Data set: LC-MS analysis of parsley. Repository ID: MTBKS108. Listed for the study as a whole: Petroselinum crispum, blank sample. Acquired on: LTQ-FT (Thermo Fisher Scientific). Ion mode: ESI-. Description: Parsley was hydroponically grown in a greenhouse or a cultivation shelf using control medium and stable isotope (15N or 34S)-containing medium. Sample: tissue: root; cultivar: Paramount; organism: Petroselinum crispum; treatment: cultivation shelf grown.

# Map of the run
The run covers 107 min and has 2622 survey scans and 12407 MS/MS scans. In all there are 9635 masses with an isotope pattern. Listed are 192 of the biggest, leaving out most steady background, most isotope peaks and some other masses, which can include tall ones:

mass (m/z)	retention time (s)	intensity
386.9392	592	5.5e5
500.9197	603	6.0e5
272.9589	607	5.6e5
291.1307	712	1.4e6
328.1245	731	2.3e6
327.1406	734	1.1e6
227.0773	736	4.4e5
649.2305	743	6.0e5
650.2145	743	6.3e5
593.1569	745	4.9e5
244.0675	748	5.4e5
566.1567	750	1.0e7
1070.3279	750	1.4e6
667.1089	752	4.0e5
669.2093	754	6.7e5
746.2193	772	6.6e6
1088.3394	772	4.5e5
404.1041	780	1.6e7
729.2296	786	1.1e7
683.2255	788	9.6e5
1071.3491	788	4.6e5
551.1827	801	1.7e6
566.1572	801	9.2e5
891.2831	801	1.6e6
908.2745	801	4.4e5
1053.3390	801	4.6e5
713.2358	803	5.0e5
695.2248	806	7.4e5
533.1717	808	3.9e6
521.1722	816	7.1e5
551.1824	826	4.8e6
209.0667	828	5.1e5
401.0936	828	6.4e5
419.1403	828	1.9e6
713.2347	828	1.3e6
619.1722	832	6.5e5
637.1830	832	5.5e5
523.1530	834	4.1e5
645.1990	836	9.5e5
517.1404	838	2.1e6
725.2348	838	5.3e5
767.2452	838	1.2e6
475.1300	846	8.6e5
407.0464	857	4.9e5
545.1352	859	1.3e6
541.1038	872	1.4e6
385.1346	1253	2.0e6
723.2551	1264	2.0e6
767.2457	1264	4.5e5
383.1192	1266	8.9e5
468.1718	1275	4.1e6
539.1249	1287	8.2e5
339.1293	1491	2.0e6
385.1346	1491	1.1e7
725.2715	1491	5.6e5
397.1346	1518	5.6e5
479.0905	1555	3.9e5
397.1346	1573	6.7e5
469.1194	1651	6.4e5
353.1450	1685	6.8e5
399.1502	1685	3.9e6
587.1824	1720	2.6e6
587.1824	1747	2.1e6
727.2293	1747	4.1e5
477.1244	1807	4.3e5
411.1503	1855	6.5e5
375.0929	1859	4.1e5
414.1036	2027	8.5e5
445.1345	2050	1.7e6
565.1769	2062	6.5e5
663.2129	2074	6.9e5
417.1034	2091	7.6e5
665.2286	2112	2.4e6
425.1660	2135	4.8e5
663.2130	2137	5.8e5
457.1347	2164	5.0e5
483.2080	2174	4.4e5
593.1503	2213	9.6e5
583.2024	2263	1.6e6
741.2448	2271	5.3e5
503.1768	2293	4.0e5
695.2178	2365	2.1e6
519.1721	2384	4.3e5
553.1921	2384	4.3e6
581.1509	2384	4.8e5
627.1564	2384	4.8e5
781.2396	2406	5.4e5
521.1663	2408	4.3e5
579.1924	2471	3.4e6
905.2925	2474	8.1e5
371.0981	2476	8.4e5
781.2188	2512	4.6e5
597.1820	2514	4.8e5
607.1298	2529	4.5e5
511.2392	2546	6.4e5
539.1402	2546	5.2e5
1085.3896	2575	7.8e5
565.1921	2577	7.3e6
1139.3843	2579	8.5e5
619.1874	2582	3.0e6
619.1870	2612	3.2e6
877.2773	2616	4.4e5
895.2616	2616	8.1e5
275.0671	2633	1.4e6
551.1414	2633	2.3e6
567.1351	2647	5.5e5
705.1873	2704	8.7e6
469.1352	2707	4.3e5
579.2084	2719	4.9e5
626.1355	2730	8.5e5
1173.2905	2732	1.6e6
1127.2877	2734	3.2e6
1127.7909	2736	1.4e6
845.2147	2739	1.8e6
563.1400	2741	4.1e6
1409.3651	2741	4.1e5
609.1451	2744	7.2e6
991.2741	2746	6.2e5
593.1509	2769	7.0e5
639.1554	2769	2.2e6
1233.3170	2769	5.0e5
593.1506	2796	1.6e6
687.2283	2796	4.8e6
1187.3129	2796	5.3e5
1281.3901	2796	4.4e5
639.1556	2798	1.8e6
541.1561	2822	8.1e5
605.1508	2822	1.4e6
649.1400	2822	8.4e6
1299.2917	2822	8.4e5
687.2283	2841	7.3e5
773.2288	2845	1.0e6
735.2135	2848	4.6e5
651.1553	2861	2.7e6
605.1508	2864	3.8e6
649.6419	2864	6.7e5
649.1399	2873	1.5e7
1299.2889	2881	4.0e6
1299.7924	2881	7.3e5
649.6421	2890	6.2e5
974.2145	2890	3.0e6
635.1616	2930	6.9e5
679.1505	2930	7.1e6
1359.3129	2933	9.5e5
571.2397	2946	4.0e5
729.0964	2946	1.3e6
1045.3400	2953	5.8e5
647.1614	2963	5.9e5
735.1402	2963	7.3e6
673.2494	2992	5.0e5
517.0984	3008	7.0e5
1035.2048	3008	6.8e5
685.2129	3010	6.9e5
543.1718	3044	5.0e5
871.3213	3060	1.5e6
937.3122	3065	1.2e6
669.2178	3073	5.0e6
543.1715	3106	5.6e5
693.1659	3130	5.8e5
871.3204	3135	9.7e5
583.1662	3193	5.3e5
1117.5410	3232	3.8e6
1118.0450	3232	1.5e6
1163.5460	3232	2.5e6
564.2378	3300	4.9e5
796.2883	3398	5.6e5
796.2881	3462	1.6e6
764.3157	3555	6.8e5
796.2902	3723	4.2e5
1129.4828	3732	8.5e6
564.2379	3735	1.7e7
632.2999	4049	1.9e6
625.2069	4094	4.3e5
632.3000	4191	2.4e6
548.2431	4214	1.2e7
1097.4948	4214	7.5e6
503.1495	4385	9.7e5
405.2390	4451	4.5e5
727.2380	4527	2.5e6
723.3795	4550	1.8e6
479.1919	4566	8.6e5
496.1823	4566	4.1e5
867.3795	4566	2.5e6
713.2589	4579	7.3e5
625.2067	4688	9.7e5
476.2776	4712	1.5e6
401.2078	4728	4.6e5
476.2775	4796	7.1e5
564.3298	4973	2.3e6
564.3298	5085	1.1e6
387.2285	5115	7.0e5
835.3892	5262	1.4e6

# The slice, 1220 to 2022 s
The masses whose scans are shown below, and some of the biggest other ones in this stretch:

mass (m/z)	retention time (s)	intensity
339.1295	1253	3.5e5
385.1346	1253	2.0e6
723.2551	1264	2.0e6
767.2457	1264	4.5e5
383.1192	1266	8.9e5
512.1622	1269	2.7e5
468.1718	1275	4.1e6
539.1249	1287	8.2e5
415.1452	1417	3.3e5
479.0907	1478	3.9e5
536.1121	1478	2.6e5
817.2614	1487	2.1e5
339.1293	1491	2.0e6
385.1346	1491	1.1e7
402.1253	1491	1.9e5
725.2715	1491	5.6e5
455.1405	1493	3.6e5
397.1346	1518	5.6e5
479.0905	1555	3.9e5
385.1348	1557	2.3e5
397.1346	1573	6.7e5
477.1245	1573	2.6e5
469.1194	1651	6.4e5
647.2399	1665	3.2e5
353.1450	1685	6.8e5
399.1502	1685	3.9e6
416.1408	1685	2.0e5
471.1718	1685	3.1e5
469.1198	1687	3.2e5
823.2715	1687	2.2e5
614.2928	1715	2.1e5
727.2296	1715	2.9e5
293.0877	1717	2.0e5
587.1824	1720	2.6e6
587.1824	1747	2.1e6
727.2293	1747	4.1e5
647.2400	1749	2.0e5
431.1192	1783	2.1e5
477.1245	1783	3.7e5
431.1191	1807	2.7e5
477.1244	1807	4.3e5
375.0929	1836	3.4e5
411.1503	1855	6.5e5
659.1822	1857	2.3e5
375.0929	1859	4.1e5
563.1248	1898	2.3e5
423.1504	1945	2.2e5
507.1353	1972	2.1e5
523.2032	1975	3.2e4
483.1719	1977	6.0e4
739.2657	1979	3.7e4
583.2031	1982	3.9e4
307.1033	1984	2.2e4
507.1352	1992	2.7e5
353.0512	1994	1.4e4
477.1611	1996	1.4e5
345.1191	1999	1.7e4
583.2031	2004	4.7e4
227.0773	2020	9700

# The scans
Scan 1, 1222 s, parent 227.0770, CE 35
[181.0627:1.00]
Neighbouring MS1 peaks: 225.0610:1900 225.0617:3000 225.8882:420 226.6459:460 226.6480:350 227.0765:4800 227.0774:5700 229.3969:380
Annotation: Ion formula C7H15O8-; adduct and structure open. Another ion of the same compound would help confirm this. Much of the strong signal is not assigned to this ion. The spectrum may be mixed.

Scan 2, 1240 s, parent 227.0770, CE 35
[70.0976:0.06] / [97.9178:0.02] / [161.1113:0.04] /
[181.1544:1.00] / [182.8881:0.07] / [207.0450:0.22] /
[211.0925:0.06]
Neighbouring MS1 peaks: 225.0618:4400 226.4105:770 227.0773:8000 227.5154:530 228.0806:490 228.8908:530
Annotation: Tentative composition C7H15O8-. Much of the strong signal is not assigned to this ion.

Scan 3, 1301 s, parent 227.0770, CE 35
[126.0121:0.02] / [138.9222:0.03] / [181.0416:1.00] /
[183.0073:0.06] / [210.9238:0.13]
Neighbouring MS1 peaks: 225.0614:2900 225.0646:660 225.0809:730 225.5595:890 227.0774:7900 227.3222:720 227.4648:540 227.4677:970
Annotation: Ion formula C7H15O8-; adduct and structure open. Another ion of the same compound would help confirm this. Much of the strong signal is not assigned to this ion.

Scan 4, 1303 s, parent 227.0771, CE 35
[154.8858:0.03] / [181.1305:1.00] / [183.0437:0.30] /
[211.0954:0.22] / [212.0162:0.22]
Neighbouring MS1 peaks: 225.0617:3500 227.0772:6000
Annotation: Tentative composition C7H15O8-. Another ion of the same compound would help confirm this. Much of the strong signal is not assigned to this ion.

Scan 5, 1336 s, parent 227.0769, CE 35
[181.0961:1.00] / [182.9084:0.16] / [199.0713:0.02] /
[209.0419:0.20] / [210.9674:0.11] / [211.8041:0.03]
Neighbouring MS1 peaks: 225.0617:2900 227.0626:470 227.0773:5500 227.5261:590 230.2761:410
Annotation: Ion formula C7H15O8-; adduct and structure open. This scan alone may not settle the call. Much of the strong signal is not assigned to this ion.

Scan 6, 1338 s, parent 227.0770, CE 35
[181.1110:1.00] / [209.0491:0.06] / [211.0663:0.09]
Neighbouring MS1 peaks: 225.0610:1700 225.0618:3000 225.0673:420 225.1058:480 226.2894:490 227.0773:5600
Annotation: Ion formula C7H15O8-; adduct and structure open. This scan alone may not settle the call. Much of the strong signal is not assigned to this ion.

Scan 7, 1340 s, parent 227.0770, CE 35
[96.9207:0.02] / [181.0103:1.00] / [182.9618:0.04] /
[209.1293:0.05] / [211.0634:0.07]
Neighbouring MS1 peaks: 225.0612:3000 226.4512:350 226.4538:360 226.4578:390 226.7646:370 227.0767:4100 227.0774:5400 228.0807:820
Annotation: Ion formula C7H15O8-; adduct and structure open. This scan alone may not settle the call. Much of the strong signal is not assigned to this ion. The spectrum may be mixed.

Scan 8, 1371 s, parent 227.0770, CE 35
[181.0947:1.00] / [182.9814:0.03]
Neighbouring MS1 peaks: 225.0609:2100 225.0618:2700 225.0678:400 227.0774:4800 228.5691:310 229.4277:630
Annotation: Ion formula C7H15O8-; adduct and structure open. This scan alone may not settle the call. Much of the strong signal is not assigned to this ion.

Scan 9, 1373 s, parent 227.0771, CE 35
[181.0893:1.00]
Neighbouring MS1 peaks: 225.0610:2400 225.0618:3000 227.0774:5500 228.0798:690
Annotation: Ion formula C7H15O8-; adduct and structure open. This scan alone may not settle the call. Much of the strong signal is not assigned to this ion.

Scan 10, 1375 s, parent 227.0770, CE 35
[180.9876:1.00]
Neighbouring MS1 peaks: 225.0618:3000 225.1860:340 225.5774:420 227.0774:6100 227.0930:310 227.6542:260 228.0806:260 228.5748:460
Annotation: Ion formula C7H15O8-; adduct and structure open. This scan alone may not settle the call. Much of the strong signal is not assigned to this ion.

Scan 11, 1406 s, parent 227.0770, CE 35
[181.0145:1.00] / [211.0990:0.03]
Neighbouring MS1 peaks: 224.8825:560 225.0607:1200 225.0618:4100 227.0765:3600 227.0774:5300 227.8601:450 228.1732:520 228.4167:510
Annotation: Ion formula C7H15O8-; adduct and structure open. Another ion of the same compound would help confirm this. Much of the strong signal is not assigned to this ion.

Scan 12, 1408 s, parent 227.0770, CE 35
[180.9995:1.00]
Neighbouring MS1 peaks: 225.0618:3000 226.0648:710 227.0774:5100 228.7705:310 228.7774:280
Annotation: Ion formula C7H15O8-; adduct and structure open. Another ion of the same compound would help confirm this. Much of the strong signal is not assigned to this ion.

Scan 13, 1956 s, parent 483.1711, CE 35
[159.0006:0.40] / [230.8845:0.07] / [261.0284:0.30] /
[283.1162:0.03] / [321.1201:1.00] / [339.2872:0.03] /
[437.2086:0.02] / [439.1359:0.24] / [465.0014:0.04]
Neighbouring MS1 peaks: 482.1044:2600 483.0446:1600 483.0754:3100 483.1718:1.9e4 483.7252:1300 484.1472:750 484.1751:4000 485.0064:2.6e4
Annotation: Tentative composition C19H31O14-.
Peak assignments: 321.1201 C13H21O9- (loss of C6H10O5)

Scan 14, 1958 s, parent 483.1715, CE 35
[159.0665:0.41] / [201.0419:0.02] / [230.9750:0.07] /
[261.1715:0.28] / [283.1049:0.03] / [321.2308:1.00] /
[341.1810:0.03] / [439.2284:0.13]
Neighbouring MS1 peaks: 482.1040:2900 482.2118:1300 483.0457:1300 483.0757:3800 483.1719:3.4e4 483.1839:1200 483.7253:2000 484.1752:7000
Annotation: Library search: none. Formula candidates: C22H32N2O6PS- 0.25. Neutral losses: C12H20O10 to 159.0665.

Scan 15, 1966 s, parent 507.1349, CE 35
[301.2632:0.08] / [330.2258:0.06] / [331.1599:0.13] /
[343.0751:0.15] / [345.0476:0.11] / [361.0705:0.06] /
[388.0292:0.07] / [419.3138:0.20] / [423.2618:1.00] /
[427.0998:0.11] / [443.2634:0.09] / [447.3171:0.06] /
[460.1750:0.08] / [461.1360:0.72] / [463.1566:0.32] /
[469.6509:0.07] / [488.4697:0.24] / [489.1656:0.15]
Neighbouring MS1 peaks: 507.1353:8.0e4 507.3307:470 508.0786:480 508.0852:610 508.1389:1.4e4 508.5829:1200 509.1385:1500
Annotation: Tentative composition C20H27O15-. Much of the strong signal is not assigned to this ion.

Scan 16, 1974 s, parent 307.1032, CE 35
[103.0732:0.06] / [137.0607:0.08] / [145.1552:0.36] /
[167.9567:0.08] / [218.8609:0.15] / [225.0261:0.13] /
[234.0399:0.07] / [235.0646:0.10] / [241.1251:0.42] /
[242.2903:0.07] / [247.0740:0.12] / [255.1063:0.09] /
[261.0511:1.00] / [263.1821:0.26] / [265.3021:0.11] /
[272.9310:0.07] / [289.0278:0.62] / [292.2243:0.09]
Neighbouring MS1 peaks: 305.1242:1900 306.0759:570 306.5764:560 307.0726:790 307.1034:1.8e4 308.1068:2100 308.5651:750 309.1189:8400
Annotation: Tentative composition C12H19O9-. Much of the strong signal is not assigned to this ion.

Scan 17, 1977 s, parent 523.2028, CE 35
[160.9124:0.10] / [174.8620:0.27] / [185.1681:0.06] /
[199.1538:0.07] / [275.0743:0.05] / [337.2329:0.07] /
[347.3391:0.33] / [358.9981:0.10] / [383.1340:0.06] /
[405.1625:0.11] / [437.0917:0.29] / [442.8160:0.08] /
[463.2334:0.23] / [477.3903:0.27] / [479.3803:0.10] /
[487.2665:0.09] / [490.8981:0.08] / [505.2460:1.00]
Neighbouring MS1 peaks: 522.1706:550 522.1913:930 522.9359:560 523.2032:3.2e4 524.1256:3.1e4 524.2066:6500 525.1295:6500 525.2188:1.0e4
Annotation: Ion formula C22H35O14-; adduct and structure open. This scan alone may not settle the call. Much of the strong signal is not assigned to this ion.

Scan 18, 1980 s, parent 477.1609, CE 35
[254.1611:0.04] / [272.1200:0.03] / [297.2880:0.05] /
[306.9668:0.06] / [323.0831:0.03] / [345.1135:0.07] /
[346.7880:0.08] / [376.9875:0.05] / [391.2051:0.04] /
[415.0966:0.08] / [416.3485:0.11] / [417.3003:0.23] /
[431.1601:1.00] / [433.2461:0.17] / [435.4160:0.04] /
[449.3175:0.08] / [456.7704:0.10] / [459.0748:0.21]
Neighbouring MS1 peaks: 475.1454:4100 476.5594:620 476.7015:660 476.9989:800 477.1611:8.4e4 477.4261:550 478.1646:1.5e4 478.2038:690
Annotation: Tentative composition C20H29O13-.

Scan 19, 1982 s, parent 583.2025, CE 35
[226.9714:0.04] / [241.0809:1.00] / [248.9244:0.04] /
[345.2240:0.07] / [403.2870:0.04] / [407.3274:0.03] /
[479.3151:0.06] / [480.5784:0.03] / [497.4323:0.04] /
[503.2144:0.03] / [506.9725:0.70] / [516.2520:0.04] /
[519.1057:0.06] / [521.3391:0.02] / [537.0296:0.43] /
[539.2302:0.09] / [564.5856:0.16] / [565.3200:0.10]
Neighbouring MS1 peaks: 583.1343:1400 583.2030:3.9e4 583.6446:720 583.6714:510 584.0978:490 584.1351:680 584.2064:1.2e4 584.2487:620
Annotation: Tentative composition C27H35O14-. Much of the strong signal is not assigned to this ion.

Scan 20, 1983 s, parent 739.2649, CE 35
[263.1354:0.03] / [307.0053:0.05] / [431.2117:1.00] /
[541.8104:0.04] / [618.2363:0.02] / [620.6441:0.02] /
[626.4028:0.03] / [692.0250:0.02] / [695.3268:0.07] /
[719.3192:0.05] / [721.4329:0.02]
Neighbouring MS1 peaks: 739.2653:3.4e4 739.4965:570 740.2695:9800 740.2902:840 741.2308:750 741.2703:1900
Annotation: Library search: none. Formula candidates: C36H43N4O11S- 0.12.

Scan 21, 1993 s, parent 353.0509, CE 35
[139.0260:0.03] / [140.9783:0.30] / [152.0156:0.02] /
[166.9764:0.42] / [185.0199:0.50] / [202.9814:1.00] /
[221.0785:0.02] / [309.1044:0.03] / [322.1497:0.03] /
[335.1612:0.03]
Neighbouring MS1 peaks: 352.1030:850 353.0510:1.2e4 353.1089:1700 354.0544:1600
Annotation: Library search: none. Formula candidates: C9H14N4O9P- 0.38.

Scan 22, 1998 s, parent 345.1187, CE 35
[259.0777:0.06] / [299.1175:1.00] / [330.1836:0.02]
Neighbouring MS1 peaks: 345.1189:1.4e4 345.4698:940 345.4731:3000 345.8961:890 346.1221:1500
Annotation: Ion formula C15H21O9-; adduct and structure open. This scan alone may not settle the call.

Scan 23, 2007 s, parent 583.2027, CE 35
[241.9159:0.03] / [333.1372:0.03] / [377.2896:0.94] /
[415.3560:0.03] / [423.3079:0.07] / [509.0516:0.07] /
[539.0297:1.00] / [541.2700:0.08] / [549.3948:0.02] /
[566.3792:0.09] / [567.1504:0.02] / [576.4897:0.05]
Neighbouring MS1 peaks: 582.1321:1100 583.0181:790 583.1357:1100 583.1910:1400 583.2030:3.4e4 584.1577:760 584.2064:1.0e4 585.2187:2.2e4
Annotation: Tentative composition C27H35O14-. Much of the strong signal is not assigned to this ion.

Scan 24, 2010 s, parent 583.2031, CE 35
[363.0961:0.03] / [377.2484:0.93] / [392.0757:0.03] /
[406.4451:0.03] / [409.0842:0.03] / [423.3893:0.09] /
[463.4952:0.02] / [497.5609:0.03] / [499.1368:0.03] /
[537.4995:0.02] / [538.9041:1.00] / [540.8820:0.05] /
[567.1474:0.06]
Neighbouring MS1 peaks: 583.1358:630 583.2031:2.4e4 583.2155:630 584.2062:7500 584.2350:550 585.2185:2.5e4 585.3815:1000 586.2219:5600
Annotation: Tentative composition C27H35O14-. This scan alone may not settle the call. Much of the strong signal is not assigned to this ion.

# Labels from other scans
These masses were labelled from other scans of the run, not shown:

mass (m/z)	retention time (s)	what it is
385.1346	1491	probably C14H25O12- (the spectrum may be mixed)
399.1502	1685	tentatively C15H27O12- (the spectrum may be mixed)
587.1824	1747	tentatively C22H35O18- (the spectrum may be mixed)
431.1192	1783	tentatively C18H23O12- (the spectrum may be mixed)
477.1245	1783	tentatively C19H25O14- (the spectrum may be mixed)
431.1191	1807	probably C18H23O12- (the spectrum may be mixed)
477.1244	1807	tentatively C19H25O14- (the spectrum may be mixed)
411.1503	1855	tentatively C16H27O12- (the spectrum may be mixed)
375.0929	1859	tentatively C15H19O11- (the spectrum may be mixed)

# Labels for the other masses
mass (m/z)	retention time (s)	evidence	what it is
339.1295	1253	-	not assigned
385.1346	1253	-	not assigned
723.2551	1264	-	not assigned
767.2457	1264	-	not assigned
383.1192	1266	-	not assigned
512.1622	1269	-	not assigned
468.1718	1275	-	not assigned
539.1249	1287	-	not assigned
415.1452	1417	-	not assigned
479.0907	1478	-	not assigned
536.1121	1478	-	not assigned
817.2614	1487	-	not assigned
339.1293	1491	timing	probably [M-H]- of the molecule that gives 385.1346 (C13H24O10)
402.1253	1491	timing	probably [M+NO3]- of the molecule that gives 385.1346 (C13H24O10)
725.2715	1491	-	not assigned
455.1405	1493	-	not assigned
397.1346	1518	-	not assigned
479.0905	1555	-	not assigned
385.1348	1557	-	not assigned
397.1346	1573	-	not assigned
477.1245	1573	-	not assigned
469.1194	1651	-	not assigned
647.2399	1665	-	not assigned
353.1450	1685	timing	probably [M-H]- of the molecule that gives 399.1502 (tentatively C14H26O10)
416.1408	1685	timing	probably [M+NO3]- of the molecule that gives 399.1502 (tentatively C14H26O10)
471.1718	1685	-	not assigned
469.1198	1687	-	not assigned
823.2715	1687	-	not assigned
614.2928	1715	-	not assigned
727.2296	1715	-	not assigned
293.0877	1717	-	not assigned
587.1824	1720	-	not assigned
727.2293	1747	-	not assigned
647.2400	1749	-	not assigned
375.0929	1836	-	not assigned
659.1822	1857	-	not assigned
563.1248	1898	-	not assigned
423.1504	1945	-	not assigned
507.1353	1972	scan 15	tentatively C20H27O15- (the spectrum may be mixed)
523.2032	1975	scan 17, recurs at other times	probably C22H35O14- (the spectrum may be mixed) (perhaps background, or a peak's tail)
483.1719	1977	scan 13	tentatively C19H31O14-
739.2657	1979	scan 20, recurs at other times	not assigned (perhaps background, or a peak's tail)
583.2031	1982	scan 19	tentatively C27H35O14- (the spectrum may be mixed)
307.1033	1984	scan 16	tentatively C12H19O9- (the spectrum may be mixed)
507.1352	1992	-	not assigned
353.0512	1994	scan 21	not assigned
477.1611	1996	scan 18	tentatively C20H29O13-
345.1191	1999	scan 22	probably C15H21O9-
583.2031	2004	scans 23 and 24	tentatively C27H35O14- (the spectrum may be mixed)
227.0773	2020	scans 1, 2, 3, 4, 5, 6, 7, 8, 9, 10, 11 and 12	probably C7H15O8- (the spectrum may be mixed)

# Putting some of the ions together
- At 1491 s, 3 masses probably come from one molecule, C13H24O10: 385.1346 [M+HCOO]-, 339.1293 [M-H]- and 402.1253 [M+NO3]-.
- At 1685 s, 3 masses probably come from one molecule, C14H26O10: 399.1502 [M+HCOO]-, 353.1450 [M-H]- and 416.1408 [M+NO3]-.